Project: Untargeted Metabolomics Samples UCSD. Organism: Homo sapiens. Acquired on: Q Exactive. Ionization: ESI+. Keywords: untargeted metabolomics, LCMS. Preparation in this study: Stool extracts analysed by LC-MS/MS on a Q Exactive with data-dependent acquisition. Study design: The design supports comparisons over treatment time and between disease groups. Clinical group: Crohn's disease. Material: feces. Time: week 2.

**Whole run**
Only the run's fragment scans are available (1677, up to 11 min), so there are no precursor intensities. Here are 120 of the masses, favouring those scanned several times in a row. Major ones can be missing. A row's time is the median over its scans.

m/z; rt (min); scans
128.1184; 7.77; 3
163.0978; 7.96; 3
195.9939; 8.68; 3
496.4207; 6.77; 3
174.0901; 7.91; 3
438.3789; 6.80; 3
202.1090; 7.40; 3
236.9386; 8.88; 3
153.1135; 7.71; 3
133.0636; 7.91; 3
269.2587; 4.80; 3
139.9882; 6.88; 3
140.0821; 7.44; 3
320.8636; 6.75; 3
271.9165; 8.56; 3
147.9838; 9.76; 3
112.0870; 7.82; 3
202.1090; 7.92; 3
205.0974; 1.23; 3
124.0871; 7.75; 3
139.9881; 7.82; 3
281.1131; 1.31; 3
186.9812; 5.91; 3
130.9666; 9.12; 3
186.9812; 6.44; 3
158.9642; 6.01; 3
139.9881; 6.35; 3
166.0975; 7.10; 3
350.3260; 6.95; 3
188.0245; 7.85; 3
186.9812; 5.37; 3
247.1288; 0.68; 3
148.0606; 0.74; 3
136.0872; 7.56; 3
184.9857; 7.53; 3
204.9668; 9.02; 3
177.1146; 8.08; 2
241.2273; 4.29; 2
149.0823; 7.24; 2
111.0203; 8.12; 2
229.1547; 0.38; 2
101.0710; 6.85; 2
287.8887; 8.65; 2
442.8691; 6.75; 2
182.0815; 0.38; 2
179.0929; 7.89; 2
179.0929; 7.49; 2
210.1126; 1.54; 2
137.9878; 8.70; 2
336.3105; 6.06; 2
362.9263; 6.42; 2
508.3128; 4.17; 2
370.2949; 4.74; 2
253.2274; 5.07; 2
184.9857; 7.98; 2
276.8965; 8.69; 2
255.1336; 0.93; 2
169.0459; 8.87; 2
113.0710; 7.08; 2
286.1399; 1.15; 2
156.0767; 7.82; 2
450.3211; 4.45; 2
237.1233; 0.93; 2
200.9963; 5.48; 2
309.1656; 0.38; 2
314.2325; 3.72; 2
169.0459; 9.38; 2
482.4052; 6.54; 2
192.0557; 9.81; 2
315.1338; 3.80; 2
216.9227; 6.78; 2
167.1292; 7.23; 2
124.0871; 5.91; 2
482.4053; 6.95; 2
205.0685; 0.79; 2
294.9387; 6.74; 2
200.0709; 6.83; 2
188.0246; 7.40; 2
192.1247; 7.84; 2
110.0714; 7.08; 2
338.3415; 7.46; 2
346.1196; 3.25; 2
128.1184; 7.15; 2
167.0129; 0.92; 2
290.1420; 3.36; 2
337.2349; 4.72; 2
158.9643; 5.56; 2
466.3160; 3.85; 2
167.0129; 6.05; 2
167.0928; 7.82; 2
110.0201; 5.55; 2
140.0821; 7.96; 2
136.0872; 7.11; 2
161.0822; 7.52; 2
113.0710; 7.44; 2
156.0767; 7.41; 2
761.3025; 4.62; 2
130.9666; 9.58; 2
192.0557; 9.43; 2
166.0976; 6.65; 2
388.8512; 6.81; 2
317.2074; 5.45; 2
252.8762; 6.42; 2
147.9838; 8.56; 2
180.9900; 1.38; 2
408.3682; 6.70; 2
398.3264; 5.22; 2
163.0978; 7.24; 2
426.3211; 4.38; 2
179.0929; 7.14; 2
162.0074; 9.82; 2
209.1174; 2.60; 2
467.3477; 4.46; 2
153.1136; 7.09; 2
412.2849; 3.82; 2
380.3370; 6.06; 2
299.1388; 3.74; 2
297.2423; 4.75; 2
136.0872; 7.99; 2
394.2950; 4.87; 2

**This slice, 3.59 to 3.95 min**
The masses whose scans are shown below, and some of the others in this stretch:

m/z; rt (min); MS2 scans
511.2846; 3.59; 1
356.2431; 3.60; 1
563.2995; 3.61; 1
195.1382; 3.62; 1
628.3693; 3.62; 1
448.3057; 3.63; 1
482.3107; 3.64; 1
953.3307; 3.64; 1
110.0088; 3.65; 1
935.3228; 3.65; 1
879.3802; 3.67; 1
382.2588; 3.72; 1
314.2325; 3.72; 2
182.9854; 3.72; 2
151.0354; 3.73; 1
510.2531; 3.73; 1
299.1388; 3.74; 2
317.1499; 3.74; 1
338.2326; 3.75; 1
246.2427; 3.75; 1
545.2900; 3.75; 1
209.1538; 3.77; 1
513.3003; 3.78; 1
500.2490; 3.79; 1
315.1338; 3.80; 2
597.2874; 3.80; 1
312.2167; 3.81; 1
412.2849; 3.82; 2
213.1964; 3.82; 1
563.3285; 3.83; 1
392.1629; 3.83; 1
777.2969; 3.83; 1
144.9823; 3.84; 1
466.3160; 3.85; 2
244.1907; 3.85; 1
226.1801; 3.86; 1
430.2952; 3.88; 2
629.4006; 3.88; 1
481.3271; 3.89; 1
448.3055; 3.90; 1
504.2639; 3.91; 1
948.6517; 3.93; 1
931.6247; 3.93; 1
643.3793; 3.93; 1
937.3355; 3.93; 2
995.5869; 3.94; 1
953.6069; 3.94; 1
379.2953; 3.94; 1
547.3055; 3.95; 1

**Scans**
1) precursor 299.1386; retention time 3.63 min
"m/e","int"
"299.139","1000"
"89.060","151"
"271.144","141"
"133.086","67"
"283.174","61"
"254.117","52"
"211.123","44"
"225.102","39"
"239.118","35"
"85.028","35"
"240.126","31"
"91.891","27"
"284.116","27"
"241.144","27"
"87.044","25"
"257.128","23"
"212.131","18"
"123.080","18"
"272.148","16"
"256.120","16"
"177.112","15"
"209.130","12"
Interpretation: Ion C17H19N2O3+, likely [M+H]+ of C17H18N2O3; structure open.

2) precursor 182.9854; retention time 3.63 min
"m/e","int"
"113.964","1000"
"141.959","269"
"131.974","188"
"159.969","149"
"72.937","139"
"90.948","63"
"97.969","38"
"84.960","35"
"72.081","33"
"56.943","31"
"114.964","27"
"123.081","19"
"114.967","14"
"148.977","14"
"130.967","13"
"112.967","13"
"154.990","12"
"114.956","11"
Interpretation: Reads as inorganic or metal-containing ion.

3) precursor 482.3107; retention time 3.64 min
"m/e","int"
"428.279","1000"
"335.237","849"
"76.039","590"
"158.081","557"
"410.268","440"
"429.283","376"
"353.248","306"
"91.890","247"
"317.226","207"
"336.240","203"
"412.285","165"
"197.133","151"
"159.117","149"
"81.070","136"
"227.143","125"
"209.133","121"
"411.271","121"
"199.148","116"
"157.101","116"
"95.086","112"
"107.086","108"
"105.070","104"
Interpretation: Ion C26H44NO7+, likely [M+H]+ of C26H43NO7; structure open. Likely class: Steroids and steroid derivatives.
Structure candidates for C26H43NO7 [M+H]+, most likely first: CC(CCC(=O)NCC(=O)O)C1CCC2C3C(O)CC4C(O)C(O)CCC4(C)C3CC(O)C12C (0.06); CC(CCC(=O)NCC(=O)O)C1CCC2C3C(O)C(O)C4CC(O)CCC4(C)C3CC(O)C12C (in silico) (0.05); CC(CCC(=O)NCC(=O)O)C1CCC2C3C(O)CC4CC(O)CC(O)C4(C)C3CC(O)C12C (in silico) (0.03); none of these (0.86)

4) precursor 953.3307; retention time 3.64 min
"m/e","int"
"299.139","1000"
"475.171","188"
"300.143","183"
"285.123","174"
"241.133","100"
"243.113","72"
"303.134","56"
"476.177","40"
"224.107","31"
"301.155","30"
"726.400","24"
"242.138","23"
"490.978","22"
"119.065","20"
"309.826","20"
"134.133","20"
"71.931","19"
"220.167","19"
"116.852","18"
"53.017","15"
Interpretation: Tentative composition C45H53N4O19+.

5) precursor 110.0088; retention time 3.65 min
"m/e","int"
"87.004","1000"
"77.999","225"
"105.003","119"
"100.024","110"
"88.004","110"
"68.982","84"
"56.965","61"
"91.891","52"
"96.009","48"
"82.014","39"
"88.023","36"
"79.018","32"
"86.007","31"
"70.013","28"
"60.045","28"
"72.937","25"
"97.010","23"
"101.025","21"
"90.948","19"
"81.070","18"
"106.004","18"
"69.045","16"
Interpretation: Reads as magnesium adduct ion (MgC3H4NO2+).

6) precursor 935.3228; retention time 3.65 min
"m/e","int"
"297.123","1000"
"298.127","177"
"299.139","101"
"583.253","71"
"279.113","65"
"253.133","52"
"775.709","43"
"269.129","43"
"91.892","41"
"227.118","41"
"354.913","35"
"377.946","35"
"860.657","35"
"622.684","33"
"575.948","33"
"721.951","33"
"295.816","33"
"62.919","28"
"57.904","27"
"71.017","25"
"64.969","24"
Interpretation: Ion C45H51N4O18+, likely [M+H]+ of C45H50N4O18; structure open.

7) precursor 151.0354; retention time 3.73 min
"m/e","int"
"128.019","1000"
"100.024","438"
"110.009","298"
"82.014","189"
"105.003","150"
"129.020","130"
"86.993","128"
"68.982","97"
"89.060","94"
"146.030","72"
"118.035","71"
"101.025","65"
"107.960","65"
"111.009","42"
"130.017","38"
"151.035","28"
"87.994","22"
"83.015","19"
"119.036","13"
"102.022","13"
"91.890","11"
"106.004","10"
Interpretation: Reads as magnesium adduct ion (MgC5H7N2O2+).

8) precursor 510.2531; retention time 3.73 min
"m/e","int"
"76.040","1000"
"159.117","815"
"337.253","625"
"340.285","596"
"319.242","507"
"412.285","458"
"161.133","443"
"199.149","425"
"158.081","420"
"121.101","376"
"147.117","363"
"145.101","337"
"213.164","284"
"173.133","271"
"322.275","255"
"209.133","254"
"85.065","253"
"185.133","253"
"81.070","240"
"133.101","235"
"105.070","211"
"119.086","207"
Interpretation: Tentative composition C26H40NO7S+. Likely class: Steroids and steroid derivatives.

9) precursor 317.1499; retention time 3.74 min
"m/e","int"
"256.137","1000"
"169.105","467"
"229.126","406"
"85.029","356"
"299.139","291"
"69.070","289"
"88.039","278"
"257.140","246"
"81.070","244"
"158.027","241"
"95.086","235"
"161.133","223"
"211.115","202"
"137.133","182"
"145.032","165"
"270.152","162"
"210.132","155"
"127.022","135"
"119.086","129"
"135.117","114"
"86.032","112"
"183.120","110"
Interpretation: Tentative composition C17H21N2O4+. This scan alone may not settle the call.

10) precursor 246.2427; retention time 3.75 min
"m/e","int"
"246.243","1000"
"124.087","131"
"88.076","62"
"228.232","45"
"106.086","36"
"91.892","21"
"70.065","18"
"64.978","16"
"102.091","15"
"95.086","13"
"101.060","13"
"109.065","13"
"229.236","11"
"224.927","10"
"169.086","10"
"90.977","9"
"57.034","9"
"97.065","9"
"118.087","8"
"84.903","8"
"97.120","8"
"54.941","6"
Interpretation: Ion formula C14H32NO2+; adduct and structure open. Likely class: Fatty Acyls.

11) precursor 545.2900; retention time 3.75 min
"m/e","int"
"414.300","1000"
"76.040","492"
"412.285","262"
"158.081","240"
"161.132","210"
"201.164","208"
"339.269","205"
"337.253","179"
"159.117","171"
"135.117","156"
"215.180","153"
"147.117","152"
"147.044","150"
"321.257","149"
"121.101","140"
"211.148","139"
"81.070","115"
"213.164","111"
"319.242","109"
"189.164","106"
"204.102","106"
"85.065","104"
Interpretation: Fragments with one fitting formula: 161.132 C12H17+, 159.117 C12H15+, 158.081 C7H12NO3+, 135.117 C10H15+, 76.040 C2H6NO2+.

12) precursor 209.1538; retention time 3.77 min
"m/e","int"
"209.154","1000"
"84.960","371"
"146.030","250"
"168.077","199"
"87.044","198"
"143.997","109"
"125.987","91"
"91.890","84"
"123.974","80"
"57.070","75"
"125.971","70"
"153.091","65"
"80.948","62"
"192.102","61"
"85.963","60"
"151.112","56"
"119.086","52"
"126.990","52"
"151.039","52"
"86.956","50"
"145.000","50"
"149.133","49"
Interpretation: Tentative composition C13H21O2+. This scan alone may not settle the call.

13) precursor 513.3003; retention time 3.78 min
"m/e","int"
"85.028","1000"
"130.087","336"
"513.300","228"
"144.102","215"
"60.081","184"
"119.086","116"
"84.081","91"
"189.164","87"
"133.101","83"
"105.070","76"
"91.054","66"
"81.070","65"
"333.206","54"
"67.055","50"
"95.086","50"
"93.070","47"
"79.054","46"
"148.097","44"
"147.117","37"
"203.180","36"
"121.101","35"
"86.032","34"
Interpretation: Ranked ion formulas (unconfirmed): C22H45N2O11+, score 0.09. Fragments with one fitting formula: 144.102 C7H14NO2+, 130.087 C6H12NO2+, 119.086 C9H11+, 85.028 C4H5O2+, 60.081 C3H10N+.

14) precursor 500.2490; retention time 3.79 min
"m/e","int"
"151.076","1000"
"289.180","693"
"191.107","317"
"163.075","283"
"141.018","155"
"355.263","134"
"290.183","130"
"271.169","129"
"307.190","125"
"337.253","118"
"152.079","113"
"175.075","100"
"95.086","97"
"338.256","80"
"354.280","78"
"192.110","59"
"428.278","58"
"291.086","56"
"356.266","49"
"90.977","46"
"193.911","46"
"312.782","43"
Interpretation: Ion C24H38NO10+, likely [M+NH4]+ of C24H34O10; structure open.

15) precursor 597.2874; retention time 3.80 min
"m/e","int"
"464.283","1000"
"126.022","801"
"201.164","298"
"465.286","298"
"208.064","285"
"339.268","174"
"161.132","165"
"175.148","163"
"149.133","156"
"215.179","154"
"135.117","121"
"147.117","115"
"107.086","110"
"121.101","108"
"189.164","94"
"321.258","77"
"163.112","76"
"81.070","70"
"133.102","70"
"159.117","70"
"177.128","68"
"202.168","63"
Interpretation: Ion formula C26H49N2O9S2+; adduct and structure open. Likely class: Steroids and steroid derivatives.

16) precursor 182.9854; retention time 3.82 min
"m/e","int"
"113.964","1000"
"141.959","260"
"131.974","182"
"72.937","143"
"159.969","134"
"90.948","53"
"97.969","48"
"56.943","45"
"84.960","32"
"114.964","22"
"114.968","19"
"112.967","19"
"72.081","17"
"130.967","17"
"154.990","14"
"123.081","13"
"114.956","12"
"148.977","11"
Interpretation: Reads as inorganic or metal-containing ion.

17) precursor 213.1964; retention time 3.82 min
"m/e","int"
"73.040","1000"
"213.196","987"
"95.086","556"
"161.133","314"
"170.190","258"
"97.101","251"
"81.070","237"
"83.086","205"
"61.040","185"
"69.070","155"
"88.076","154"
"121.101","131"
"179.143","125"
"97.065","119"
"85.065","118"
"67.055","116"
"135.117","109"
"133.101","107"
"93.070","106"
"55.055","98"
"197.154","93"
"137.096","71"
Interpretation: Assigned ions: 170.190 C11H24N+, 97.101 C7H13+, 95.086 C7H11+, 83.086 C6H11+, 81.070 C6H9+, 73.040 C2H5N2O+. Ion C12H25N2O+, likely [M+H]+ of C12H24N2O; structure open.
Structure candidates for C12H24N2O [M+H]+, most likely first: C=CCCCCCCCCCNC(N)=O (in silico) (0.20); none of these (0.80)

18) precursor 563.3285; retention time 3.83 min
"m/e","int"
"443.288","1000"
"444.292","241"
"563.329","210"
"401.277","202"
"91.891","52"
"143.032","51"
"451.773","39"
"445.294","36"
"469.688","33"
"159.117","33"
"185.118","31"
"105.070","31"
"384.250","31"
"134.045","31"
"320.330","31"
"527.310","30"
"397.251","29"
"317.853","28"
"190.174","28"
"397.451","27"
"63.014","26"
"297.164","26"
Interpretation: Ion C28H48N2NaO8+, likely [M+Na]+ of C28H48N2O8; structure open.

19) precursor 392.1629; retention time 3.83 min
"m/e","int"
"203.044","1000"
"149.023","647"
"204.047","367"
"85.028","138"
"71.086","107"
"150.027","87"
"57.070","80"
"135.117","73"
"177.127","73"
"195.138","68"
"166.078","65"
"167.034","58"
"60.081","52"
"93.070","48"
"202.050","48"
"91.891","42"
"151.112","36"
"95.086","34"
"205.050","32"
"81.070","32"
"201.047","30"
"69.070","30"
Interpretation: Fragments with one fitting formula: 135.117 C10H15+, 85.028 C4H5O2+, 71.086 C5H11+, 60.081 C3H10N+, 57.070 C4H9+.

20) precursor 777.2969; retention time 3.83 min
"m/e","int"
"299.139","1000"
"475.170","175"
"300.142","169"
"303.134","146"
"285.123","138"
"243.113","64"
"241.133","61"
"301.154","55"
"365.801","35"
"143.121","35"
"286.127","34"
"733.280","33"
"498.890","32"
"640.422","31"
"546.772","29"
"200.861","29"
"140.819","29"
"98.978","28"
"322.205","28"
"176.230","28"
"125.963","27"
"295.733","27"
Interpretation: Fragment formulas: 303.134 C16H19N2O4+, 299.139 C17H19N2O3+. Ion C39H45N4O13+, likely [M+H]+ of C39H44N4O13; structure open. Likely class: Tetrapyrroles and derivatives.

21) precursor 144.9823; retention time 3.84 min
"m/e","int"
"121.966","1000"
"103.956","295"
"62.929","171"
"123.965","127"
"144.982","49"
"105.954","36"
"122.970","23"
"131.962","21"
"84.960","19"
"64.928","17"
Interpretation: Reads as inorganic or metal-containing ion.

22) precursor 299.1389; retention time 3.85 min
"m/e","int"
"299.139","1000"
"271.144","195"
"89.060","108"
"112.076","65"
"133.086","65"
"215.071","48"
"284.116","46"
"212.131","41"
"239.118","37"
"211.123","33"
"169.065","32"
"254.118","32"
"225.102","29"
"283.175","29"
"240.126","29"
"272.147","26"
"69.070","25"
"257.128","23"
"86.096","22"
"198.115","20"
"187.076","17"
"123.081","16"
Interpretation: Ion formula C17H19N2O3+; adduct and structure open. May be an in-source fragment.

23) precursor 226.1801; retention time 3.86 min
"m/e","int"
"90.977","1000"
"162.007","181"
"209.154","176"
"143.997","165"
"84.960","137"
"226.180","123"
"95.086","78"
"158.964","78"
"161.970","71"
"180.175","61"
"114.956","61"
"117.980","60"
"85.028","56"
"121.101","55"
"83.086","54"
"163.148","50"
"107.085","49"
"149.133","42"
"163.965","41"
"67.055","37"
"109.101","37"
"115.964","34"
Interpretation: Tentative composition C13H24NO2+. This scan alone may not settle the call. Much of the strong signal is not assigned to this ion.

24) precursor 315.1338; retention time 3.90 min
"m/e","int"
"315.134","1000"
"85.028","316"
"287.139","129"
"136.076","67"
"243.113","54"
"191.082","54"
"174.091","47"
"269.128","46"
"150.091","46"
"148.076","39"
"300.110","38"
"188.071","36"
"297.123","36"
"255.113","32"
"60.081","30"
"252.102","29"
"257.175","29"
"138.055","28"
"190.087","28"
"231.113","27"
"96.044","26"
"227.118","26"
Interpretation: Ion C17H19N2O4+, likely [M+H]+ of C17H18N2O4; structure open. This scan alone may not settle the call.

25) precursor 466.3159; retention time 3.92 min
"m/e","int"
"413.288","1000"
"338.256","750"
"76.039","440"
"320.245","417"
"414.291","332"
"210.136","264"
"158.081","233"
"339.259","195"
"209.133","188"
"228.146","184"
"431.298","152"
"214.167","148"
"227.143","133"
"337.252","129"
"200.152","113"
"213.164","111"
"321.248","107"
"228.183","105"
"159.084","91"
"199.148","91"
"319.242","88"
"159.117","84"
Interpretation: Assigned ions: 227.143 C16H19O+, 209.133 C16H17+, 158.081 C7H12NO3+, 76.039 C2H6NO2+. Ion formula C26H44NO6+; adduct and structure open.

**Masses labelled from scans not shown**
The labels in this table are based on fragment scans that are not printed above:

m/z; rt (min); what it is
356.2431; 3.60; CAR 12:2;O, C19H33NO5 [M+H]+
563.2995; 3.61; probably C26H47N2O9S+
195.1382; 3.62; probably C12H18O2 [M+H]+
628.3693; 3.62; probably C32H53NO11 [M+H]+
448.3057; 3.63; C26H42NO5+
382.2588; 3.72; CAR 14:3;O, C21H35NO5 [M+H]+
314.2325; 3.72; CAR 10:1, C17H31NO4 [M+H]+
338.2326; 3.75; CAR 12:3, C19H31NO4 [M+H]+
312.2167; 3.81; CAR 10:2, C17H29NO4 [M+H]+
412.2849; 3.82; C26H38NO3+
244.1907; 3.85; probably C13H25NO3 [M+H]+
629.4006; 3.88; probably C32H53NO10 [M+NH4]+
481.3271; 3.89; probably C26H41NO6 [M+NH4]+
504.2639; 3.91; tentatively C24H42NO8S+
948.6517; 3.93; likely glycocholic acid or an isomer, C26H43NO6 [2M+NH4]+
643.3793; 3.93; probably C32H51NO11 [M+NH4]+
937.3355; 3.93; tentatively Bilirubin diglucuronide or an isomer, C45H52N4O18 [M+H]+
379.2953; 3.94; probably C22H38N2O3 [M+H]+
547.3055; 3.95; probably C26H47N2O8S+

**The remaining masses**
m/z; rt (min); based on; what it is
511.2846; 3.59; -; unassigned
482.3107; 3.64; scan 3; probably C26H43NO7 [M+H]+
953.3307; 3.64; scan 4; tentatively C45H53N4O19+
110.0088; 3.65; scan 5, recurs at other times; probably a magnesium adduct ion (perhaps background, or a peak's tail)
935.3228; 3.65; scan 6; probably C45H50N4O18 [M+H]+
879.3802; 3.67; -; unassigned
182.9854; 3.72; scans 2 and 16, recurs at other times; probably an inorganic or metal-containing ion (perhaps background, or a peak's tail)
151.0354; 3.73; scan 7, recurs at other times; probably a magnesium adduct ion (perhaps background, or a peak's tail)
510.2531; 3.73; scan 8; tentatively C26H40NO7S+
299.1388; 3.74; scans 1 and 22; probably C17H18N2O3 [M+H]+
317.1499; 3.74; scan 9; tentatively C17H21N2O4+
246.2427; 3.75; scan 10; C14H32NO2+
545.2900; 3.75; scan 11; unassigned
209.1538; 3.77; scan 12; tentatively C13H21O2+
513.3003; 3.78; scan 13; unassigned
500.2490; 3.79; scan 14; probably C24H34O10 [M+NH4]+
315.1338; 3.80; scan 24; probably C17H18N2O4 [M+H]+
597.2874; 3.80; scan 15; C26H49N2O9S2+
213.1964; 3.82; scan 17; probably C12H24N2O [M+H]+
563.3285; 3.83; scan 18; probably C28H48N2O8 [M+Na]+
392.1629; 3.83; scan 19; unassigned
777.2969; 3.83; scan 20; probably C39H44N4O13 [M+H]+
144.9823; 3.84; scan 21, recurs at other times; probably an inorganic or metal-containing ion (perhaps background, or a peak's tail)
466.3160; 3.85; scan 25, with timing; probably [M+H]+ of the molecule that gives 948.6517 (likely glycocholic acid or an isomer)
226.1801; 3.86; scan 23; tentatively C13H24NO2+ (the spectrum may be mixed)
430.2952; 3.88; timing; probably [M+H-2H2O]+ of the molecule that gives 948.6517 (likely glycocholic acid or an isomer)
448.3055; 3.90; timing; probably [M+H-H2O]+ of the molecule that gives 948.6517 (likely glycocholic acid or an isomer)
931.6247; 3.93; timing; probably [2M+H]+ of the molecule that gives 948.6517 (likely glycocholic acid or an isomer)
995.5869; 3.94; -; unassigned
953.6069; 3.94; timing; probably [2M+Na]+ of the molecule that gives 948.6517 (likely glycocholic acid or an isomer)

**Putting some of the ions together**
- At 3.93 min, 6 masses probably come from one molecule, likely glycocholic acid or an isomer (C26H43NO6): 948.6517 [2M+NH4]+, 466.3160 [M+H]+, 448.3055 [M+H-H2O]+, 430.2952 [M+H-2H2O]+, 931.6247 [2M+H]+ and 953.6069 [2M+Na]+.